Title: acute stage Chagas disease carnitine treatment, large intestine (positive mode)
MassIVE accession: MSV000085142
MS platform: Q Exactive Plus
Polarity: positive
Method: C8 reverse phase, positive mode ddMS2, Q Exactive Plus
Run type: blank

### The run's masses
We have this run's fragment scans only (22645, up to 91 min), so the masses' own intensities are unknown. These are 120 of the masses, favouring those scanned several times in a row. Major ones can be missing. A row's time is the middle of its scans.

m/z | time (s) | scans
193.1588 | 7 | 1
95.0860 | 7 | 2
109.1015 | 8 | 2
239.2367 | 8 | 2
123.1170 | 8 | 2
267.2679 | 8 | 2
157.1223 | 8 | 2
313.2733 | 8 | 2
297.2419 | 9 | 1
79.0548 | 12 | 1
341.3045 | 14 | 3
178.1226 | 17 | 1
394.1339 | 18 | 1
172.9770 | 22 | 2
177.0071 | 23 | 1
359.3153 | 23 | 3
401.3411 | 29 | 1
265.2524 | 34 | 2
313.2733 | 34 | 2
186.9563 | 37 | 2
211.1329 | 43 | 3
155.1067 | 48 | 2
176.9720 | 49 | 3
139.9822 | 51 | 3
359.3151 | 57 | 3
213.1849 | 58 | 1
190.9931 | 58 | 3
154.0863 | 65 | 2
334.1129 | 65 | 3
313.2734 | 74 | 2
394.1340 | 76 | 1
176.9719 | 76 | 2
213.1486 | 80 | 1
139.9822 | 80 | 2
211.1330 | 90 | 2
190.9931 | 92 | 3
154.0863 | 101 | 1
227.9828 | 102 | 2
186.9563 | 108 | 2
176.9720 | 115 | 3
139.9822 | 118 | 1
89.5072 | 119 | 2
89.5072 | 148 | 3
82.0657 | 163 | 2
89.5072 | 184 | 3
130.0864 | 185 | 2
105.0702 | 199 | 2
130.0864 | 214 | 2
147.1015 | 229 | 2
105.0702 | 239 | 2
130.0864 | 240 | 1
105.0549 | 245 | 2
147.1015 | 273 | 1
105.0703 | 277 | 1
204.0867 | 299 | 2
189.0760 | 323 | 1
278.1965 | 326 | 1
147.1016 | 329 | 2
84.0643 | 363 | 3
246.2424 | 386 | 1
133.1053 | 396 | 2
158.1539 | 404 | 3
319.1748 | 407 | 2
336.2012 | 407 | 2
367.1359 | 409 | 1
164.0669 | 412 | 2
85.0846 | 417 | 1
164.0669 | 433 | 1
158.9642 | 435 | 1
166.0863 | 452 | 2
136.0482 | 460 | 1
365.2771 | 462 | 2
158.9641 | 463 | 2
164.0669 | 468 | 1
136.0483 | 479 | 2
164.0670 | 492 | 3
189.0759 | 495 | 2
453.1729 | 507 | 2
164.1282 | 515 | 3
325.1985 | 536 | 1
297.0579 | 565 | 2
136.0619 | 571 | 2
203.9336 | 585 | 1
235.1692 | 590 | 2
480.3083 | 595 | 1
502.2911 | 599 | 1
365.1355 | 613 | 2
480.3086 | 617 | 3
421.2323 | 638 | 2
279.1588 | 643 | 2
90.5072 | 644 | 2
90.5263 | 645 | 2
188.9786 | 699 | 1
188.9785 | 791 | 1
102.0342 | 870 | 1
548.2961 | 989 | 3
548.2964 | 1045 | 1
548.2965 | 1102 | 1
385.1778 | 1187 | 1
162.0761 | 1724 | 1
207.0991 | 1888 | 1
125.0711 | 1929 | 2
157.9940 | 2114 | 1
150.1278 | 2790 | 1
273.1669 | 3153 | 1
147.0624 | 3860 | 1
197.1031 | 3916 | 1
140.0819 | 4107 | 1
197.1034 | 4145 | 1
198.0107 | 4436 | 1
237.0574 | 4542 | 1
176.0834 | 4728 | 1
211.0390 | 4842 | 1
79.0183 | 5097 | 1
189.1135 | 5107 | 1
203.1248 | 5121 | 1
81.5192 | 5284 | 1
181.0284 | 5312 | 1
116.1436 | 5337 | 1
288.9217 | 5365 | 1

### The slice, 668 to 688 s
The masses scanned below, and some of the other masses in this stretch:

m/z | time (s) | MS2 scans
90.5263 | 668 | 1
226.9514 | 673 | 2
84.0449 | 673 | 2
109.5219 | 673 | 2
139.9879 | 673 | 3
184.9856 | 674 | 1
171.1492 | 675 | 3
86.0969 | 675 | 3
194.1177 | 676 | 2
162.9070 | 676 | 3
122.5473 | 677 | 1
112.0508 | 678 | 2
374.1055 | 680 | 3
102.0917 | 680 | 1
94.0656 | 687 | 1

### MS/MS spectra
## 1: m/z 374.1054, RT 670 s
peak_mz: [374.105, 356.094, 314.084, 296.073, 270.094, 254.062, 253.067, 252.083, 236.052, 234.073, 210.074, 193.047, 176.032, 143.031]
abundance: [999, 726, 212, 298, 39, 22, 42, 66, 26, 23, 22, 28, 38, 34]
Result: C13H21NNaO10+; most likely C13H21NO10 as [M+Na]+. No structure assigned.

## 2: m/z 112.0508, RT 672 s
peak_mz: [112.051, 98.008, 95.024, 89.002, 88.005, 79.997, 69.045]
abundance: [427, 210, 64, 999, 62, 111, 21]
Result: Best ion formula, uncertain: C4H6N3O+. Some main peaks are unassigned, so the spectrum may be mixed.

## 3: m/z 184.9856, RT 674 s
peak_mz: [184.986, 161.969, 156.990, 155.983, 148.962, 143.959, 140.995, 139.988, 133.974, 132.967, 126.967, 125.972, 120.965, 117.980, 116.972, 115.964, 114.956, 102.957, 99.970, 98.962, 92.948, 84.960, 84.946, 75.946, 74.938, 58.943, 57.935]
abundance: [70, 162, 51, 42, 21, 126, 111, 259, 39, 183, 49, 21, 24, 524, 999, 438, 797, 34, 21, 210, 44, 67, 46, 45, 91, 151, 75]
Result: Reads as inorganic or metal-containing ion.

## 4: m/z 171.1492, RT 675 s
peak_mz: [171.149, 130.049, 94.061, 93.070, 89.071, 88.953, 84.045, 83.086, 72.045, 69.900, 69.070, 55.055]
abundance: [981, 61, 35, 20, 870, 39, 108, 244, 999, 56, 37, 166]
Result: Tentatively 3-Cyclohexyl-1,1-dimethylurea, CN(C)C(=O)NC1CCCCC1 (C9H18N2O, [M+H]+).
Fragment ions:
- 171.149 = C9H19N2O+ (precursor)
- 89.071 = C3H9N2O+
- 84.045 = C4H6NO+
- 83.086 = C6H11+
- 72.045 = C3H6NO+
- 55.055 = C4H7+
Candidates for C9H18N2O [M+H]+, with the chance of each:
- 3-Cyclohexyl-1,1-dimethylurea, CN(C)C(=O)NC1CCCCC1 (55%)
- something else (45%)

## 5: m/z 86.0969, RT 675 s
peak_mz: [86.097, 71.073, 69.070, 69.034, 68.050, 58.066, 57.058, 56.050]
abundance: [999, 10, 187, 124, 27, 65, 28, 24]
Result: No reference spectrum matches. No formula scored well. Precursor loses NH3 to 69.070, C2H4 to 58.066.

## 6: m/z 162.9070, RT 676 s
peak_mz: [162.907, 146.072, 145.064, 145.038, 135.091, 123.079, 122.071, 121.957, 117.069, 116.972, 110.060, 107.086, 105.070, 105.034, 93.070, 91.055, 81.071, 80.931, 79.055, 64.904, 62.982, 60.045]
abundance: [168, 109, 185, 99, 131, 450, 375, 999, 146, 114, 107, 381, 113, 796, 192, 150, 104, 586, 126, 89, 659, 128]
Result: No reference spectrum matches. No formula scored well.

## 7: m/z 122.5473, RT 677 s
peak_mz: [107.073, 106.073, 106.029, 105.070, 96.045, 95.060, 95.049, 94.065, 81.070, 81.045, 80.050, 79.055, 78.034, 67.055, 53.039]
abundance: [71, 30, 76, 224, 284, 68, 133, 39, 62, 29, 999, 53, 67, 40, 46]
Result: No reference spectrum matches. No formula scored well.

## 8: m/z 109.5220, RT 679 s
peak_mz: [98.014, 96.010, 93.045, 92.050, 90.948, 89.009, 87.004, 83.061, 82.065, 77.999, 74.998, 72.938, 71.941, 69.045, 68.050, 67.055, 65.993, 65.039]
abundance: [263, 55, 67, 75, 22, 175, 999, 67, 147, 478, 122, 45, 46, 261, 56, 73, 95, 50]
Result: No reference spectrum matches. No formula scored well.

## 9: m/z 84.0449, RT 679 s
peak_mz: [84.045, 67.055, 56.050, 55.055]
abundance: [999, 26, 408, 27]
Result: C4H6NO+; most likely C4H5NO as [M+H]+. No structure assigned.
Fragment ions:
- 84.045 = C4H6NO+ (precursor)
- 56.050 = C3H6N+

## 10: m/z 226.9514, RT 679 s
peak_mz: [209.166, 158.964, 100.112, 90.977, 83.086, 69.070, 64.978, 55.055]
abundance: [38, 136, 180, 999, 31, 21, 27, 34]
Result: Reads as salt cluster ion.

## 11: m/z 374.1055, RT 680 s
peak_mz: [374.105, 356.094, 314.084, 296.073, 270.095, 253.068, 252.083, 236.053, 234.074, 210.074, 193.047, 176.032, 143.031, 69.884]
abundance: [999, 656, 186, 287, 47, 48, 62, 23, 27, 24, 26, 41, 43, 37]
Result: C13H21NNaO10+; most likely C13H21NO10 as [M+Na]+. No structure assigned.

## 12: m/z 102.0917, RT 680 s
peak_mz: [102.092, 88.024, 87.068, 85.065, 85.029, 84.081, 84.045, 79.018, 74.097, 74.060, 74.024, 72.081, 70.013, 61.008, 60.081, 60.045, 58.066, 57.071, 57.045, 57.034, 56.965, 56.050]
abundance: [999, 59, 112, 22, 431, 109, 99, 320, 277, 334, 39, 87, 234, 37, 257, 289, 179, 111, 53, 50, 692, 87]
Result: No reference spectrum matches. No formula scored well. Precursor loses CO to 74.097, C2H4 to 74.060, C2H2O to 60.081, C3H6 to 60.045. Fragments with one fitting formula: 84.081 C5H10N+, 74.097 C4H12N+, 74.060 C3H8NO+. Possible markers: 84.081 (lysine or pipecolate immonium).

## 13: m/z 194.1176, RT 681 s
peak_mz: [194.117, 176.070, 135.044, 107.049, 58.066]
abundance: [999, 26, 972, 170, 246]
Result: Tentatively (4-carboxyphenyl)methyl-trimethylazanium, C[N+](C)(C)Cc1ccc(C(=O)O)cc1 (C11H16NO2, [M]+).
Fragment ions:
- 194.117 = C11H16NO2+ (precursor)
- 135.044 = C8H7O2+
- 107.049 = C7H7O+
- 58.066 = C3H8N+
Candidates for C11H16NO2 [M]+, with the chance of each:
- (4-carboxyphenyl)methyl-trimethylazanium, C[N+](C)(C)Cc1ccc(C(=O)O)cc1 (58%)
- (3-carboxyphenyl)methyl-trimethylazanium, C[N+](C)(C)Cc1cccc(C(=O)O)c1 (6%)
- something else (36%)

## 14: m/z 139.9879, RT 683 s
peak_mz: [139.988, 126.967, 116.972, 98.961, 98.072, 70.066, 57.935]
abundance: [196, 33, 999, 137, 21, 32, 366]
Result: Reads as inorganic or metal-containing ion.

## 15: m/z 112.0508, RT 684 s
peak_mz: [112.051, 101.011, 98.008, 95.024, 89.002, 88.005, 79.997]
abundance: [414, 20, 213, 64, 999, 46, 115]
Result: Best ion formula, uncertain: C4H6N3O+. Some main peaks are unassigned, so the spectrum may be mixed.

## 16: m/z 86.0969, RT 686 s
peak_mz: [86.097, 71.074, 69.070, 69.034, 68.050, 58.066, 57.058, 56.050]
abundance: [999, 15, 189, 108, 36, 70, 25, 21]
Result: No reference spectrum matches. No formula scored well. Precursor loses NH3 to 69.070, C2H4 to 58.066.

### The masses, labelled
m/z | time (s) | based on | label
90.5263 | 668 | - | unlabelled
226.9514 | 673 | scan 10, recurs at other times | probably a salt cluster ion (perhaps background, or a peak's tail)
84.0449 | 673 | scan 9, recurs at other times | probably C4H5NO [M+H]+ (perhaps background, or a peak's tail)
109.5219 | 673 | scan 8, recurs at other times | unlabelled (perhaps background, or a peak's tail)
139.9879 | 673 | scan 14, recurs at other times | probably an inorganic or metal-containing ion (perhaps background, or a peak's tail)
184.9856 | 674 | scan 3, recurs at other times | probably an inorganic or metal-containing ion (perhaps background, or a peak's tail)
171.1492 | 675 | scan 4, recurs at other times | tentatively 3-Cyclohexyl-1,1-dimethylurea, C9H18N2O [M+H]+ (perhaps background, or a peak's tail)
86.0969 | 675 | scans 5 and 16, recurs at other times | unlabelled (perhaps background, or a peak's tail)
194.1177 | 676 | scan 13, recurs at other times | tentatively (4-carboxyphenyl)methyl-trimethylazanium, C11H16NO2 [M]+, usually a lab contaminant (perhaps background, or a peak's tail)
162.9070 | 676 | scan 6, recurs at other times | unlabelled (perhaps background, or a peak's tail)
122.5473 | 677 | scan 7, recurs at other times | unlabelled (perhaps background, or a peak's tail)
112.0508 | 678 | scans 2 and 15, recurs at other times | tentatively C4H6N3O+ (the spectrum may be mixed) (perhaps background, or a peak's tail)
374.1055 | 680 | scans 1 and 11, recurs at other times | probably C13H21NO10 [M+Na]+ (perhaps background, or a peak's tail)
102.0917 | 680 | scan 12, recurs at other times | unlabelled (perhaps background, or a peak's tail)
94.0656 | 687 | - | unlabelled